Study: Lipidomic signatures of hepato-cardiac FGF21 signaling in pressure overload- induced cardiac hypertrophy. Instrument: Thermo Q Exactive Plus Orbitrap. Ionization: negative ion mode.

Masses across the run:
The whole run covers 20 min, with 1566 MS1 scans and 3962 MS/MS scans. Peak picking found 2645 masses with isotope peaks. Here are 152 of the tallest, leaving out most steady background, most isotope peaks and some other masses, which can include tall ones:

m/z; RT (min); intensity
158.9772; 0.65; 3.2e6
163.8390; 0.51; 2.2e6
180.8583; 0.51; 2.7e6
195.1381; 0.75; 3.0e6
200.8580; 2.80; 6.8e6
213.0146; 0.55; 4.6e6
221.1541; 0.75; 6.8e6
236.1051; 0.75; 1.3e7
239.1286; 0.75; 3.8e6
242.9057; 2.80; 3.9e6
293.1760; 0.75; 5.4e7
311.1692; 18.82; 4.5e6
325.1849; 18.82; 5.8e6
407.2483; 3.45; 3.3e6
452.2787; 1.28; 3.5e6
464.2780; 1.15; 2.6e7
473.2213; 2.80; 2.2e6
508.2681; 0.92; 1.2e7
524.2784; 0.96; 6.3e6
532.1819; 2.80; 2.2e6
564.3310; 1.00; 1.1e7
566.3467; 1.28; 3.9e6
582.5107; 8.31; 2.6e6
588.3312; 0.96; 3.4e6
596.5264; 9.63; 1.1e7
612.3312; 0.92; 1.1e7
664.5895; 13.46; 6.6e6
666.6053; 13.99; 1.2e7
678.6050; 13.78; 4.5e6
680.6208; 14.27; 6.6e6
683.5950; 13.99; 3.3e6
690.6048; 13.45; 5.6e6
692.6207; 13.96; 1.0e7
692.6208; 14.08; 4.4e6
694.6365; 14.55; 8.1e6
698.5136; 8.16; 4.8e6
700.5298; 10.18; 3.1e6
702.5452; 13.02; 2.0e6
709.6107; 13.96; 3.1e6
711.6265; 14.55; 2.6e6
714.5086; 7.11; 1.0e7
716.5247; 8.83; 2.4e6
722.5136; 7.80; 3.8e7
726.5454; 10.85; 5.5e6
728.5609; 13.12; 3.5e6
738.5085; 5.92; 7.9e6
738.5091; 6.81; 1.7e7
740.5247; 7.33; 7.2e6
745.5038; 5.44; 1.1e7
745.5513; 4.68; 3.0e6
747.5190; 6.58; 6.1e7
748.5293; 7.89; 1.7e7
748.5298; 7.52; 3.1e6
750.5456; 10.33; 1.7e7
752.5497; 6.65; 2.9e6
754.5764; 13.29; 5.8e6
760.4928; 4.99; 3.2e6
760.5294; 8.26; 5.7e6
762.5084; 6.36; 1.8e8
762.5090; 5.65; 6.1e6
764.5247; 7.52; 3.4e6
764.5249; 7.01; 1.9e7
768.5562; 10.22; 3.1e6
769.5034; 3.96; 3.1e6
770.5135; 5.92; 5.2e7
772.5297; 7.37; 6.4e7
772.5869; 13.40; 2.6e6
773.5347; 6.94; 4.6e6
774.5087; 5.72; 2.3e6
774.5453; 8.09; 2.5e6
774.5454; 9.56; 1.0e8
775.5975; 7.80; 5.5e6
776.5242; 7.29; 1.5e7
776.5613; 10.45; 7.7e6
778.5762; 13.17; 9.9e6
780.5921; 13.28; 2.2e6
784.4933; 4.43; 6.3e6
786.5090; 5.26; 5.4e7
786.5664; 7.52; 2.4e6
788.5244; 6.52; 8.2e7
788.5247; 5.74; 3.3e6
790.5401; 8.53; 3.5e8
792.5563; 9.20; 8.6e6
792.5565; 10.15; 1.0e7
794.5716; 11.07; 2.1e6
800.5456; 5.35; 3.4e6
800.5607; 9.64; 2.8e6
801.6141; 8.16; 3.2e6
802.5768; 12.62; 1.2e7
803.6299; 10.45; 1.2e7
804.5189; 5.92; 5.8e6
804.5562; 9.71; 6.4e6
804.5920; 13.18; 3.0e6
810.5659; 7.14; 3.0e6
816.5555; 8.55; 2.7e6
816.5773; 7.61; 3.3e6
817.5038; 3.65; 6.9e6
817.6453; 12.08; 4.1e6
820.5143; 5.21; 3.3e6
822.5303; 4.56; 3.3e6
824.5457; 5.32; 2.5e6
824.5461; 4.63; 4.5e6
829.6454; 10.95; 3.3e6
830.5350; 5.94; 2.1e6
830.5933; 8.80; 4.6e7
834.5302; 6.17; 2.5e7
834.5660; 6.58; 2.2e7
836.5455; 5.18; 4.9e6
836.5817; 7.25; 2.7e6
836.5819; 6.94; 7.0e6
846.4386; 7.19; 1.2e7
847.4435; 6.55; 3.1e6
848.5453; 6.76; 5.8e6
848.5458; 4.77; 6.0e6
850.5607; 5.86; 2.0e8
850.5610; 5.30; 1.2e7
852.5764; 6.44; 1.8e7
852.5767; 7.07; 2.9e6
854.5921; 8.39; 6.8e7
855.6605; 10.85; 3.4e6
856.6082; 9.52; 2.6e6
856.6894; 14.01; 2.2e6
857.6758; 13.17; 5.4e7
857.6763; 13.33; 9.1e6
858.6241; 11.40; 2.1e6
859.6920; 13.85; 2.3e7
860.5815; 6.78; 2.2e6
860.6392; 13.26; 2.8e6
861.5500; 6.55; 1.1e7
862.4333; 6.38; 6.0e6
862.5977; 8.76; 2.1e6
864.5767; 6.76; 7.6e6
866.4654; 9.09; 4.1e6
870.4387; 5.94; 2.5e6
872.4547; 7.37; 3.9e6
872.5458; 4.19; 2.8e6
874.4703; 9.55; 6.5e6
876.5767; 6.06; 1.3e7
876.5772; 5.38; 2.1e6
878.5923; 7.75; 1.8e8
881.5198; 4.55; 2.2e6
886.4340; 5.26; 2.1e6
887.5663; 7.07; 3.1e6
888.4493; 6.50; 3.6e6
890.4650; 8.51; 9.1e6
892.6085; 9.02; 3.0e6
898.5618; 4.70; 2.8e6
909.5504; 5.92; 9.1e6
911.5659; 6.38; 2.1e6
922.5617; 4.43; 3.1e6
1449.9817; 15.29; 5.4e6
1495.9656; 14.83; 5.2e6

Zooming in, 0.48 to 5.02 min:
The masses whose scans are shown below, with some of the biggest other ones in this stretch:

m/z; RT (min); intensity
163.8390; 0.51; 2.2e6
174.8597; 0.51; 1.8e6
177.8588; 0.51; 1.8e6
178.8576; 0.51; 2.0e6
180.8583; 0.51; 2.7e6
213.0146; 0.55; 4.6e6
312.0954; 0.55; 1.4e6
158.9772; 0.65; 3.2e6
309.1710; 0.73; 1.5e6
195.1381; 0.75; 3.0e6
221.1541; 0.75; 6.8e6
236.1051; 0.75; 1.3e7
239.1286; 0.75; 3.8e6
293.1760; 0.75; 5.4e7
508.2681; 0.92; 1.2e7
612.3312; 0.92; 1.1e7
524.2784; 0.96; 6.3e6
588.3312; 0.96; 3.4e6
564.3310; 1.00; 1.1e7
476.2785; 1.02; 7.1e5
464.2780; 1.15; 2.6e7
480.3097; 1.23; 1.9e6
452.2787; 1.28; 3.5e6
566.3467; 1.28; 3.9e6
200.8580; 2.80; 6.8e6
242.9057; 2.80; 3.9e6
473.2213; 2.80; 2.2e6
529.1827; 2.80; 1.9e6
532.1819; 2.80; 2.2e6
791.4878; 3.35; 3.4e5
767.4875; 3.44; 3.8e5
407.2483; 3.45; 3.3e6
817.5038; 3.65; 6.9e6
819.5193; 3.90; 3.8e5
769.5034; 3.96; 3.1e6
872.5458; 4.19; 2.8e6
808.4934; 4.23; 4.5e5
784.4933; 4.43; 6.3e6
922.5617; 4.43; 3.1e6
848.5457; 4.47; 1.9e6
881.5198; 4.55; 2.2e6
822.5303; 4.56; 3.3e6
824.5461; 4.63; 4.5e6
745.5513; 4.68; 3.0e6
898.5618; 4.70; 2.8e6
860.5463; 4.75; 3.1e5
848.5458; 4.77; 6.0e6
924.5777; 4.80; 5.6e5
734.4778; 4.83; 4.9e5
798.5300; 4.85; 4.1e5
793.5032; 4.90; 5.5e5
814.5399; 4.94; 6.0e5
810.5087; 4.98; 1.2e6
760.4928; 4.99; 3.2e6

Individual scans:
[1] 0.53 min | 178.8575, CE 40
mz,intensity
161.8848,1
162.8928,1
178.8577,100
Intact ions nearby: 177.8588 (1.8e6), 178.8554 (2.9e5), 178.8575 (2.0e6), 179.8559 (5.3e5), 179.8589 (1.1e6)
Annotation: Reads as inorganic or metal-containing ion. This scan alone may not settle the call.

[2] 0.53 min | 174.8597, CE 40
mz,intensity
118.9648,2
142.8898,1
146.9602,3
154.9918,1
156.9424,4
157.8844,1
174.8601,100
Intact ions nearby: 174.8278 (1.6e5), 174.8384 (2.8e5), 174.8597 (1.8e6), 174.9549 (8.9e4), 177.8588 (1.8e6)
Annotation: Reads as inorganic or metal-containing ion.

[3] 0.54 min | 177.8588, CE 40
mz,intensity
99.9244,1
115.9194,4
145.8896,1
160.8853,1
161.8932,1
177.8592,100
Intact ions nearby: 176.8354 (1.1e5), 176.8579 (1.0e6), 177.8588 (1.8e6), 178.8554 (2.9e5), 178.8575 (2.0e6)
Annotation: Reads as inorganic or metal-containing ion.

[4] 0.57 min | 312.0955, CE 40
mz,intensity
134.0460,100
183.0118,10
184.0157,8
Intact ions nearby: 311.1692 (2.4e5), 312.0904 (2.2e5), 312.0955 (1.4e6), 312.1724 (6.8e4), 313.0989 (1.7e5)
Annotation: The ion is C11H14N5O6-. Class: Purine nucleosides.
Peak assignments: 134.0460 C4H8NO4- (C7H6N4O2 lost)

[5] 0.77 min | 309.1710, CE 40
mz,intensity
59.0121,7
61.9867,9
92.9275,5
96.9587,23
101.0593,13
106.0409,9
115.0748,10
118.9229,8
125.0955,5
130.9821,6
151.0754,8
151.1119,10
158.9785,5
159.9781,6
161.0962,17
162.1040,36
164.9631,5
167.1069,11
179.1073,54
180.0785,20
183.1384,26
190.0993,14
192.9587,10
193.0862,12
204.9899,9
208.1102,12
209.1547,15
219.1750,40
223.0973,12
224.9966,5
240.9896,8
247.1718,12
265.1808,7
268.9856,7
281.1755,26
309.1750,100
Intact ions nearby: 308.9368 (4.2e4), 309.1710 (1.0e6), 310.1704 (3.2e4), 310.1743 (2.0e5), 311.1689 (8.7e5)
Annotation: Neutral losses: CO to 281.1755, CO2 to 265.1808.

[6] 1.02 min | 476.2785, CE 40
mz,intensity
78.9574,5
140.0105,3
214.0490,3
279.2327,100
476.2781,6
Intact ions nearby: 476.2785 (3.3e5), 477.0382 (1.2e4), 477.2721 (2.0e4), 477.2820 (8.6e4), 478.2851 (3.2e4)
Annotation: C23H43NO7P-; most likely C23H44NO7P as [M-H]-. No structure assigned. Class: Glycerophospholipids.
Peak assignments: 476.2781 C23H43NO7P- precursor; 279.2327 C18H31O2- (C5H12NO5P lost)

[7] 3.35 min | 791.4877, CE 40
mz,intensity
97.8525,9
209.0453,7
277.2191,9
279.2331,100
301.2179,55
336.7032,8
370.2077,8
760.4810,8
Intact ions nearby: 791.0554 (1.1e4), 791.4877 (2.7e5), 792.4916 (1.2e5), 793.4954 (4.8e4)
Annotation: C44H72O10P-; most likely C44H73O10P as [M-H]-. No structure assigned. Class: Glycerophospholipids.
Peak assignments: 301.2179 C20H29O2-; 279.2331 C18H31O2-; 209.0453 C10H9O5-

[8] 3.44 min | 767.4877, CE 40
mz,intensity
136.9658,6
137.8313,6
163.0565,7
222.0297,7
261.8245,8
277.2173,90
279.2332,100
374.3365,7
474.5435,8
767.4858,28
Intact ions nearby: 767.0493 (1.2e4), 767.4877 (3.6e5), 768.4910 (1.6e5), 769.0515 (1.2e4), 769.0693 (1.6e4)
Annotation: C42H72O10P-; most likely C42H73O10P as [M-H]-. No structure assigned. Class: Glycerophospholipids.
Peak assignments: 767.4858 C42H72O10P- precursor; 279.2332 C18H31O2-; 277.2173 C18H29O2-

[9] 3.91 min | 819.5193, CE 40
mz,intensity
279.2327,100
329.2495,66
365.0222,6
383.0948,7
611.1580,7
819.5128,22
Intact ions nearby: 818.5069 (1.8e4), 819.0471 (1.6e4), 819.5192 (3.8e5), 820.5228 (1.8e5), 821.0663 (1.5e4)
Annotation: Best ion formula, uncertain: C46H76O10P-.
Peak assignments: 819.5128 C46H76O10P- precursor; 279.2327 C18H31O2-

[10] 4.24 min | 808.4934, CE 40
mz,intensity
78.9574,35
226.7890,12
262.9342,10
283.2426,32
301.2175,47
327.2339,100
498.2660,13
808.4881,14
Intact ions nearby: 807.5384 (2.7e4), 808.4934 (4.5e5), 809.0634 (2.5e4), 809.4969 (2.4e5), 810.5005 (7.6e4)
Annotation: The ion is C47H71NO8P-.

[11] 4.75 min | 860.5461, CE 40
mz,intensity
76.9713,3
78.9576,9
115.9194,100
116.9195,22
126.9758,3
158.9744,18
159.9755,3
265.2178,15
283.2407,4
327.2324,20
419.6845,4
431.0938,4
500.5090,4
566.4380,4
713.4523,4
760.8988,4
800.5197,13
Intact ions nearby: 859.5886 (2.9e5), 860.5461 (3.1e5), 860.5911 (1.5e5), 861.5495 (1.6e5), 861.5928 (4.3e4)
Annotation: PC 17:2_22:6, C47H78NO8P, [M+HCOO]-; phosphatidylcholine by its class-specific fragments.
Peak assignments: 713.4523 C42H66O7P- (C6H13NO3 lost); 327.2324 C22H31O2-; 265.2178 C17H29O2-

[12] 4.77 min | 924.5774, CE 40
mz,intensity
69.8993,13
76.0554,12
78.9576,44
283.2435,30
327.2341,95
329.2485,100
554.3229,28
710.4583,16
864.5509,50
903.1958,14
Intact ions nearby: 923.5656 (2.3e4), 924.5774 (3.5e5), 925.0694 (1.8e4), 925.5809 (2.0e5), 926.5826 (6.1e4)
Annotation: PC 22:5_22:6, C52H82NO8P, [M+HCOO]-; phosphatidylcholine by its class-specific fragments. Double-bond positions are not determined.
Peak assignments: 329.2485 C22H33O2-; 283.2435 C21H31-

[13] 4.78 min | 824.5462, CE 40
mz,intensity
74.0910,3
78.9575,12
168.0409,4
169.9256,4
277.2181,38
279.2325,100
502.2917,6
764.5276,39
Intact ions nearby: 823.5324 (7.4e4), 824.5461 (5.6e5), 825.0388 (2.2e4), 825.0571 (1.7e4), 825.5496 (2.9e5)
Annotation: C45H79NO10P-; most likely C44H78NO8P as [M+HCOO]-. No structure assigned. Class: Glycerophospholipids.
Peak assignments: 279.2325 C18H31O2-

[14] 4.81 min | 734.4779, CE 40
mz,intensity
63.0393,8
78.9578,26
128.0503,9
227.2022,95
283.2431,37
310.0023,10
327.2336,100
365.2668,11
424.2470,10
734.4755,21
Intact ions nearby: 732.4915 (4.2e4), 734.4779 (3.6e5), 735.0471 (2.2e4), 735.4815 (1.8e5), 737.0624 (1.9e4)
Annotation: C41H69NO8P-; most likely C41H70NO8P as [M-H]-. No structure assigned. Class: Glycerophospholipids.
Peak assignments: 734.4755 C41H69NO8P- precursor; 424.2470 C19H39NO7P-; 283.2431 C21H31-; 227.2022 C14H27O2-; 128.0503 C9H6N-

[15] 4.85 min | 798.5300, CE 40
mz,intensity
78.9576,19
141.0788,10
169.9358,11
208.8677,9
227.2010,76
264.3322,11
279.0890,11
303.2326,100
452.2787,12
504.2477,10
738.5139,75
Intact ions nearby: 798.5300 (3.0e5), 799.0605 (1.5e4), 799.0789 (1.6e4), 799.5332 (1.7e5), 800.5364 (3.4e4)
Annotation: C43H77NO10P-; most likely C42H76NO8P as [M+HCOO]-. No structure assigned. Class: Glycerophospholipids.
Peak assignments: 504.2477 C24H41O9P-•; 452.2787 C21H43NO7P-; 303.2326 C20H31O2-; 279.0890 C17H13NO3-•; 227.2010 C14H27O2-

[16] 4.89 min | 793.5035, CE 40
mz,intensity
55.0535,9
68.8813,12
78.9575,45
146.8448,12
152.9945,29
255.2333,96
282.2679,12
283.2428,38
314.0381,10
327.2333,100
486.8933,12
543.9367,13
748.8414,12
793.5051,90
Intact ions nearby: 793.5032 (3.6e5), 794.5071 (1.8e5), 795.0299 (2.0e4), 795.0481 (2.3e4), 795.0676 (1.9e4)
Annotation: Lipid: PG 16:0_22:6 (C44H75O10P, [M-H]-).
Peak assignments: 793.5051 C44H74O10P- precursor; 327.2333 C22H31O2-; 283.2428 C21H31-; 255.2333 C16H31O2-

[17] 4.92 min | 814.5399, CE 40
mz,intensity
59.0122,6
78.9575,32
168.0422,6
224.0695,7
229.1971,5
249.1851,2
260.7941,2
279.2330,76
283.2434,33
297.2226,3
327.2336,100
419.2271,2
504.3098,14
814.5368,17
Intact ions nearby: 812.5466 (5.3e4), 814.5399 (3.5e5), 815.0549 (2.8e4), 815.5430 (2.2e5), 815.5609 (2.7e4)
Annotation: C47H77NO8P-; most likely C47H78NO8P as [M-H]-. No structure assigned. Class: Glycerophospholipids.
Peak assignments: 814.5368 C47H77NO8P- precursor; 504.3098 C25H47NO7P-; 327.2336 C22H31O2-; 283.2434 C21H31-; 279.2330 C18H31O2-; 224.0695 C7H15NO5P-; 168.0422 C4H11NO4P-

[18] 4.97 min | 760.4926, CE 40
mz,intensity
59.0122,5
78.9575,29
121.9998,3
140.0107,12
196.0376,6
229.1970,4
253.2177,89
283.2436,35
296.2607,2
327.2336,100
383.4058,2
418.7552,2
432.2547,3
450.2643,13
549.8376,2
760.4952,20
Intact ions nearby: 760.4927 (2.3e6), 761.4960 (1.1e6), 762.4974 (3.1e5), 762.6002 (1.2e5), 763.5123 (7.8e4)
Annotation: Lipid: PE 16:1_22:6 (C43H72NO8P, [M-H]-). Chain lengths come from the fragments; sn-positions and double-bond positions are open.
Peak assignments: 760.4952 C43H71NO8P- precursor; 450.2643 C28H36NO4-; 327.2336 C22H31O2-; 283.2436 C21H31-; 253.2177 C16H29O2-; 196.0376 C5H11NO5P-; 140.0107 C2H7NO4P-

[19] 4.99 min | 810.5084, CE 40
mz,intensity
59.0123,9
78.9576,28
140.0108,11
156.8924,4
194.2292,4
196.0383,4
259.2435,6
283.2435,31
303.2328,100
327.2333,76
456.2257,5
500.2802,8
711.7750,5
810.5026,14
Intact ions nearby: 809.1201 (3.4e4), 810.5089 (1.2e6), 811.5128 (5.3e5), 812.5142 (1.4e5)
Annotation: phosphatidylethanolamine; PE 20:4_22:6; C47H74NO8P; [M-H]-. Double-bond positions are not determined.
Peak assignments: 810.5026 C47H73NO8P- precursor; 500.2802 C32H38NO4-; 327.2333 C22H31O2-; 303.2328 C20H31O2-; 283.2435 C21H31-; 259.2435 C19H31-; 196.0383 C5H11NO5P-; 140.0108 C2H7NO4P-

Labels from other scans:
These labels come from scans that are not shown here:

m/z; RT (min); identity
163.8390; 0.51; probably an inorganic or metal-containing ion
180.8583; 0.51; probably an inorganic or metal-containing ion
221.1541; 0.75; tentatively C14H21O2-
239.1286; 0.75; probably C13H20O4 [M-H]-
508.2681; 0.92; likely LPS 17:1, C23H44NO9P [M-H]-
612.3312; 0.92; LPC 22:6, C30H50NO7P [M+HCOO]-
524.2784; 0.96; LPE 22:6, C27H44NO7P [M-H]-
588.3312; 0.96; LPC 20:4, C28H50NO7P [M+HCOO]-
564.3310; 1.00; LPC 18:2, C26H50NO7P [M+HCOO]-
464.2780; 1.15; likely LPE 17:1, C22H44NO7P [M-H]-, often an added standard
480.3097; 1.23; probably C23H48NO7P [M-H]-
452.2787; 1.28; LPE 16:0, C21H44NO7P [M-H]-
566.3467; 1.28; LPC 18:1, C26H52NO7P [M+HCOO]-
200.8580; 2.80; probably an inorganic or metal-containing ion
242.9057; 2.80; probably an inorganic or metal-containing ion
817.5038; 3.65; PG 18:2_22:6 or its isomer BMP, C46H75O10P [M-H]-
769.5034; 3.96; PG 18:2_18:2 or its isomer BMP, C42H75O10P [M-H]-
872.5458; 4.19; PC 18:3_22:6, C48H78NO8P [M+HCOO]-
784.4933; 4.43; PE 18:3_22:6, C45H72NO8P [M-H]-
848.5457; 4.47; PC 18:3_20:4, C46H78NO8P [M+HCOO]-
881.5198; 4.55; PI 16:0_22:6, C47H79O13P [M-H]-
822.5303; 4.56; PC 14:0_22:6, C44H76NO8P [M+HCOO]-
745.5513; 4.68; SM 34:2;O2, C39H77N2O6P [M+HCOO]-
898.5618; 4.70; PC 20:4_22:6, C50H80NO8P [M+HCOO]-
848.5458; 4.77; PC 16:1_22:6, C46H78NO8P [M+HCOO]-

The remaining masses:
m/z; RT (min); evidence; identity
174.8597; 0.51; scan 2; probably an inorganic or metal-containing ion
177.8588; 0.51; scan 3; probably an inorganic or metal-containing ion
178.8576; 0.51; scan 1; probably an inorganic or metal-containing ion
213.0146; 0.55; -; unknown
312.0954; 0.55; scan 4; C11H14N5O6-
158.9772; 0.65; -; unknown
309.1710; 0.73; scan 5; unknown
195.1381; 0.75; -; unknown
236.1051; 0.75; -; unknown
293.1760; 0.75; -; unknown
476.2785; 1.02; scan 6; probably C23H44NO7P [M-H]-
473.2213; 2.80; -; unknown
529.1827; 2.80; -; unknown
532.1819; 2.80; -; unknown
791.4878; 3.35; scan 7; probably C44H73O10P [M-H]-
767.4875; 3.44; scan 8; probably C42H73O10P [M-H]-
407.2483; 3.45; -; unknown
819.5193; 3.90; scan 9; tentatively C46H76O10P-
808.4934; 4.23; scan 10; probably C47H71NO8P-
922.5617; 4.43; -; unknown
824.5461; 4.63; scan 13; probably C44H78NO8P [M+HCOO]-
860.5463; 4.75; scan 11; PC 17:2_22:6, C47H78NO8P [M+HCOO]-
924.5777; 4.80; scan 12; PC 22:5_22:6, C52H82NO8P [M+HCOO]-
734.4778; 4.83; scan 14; probably C41H70NO8P [M-H]-
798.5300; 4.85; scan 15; probably C42H76NO8P [M+HCOO]-
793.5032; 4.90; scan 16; PG 16:0_22:6 or its isomer BMP, C44H75O10P [M-H]-
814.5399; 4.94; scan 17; probably C47H78NO8P [M-H]-
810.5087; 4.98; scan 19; PE 20:4_22:6, C47H74NO8P [M-H]-
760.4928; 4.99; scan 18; PE 16:1_22:6, C43H72NO8P [M-H]-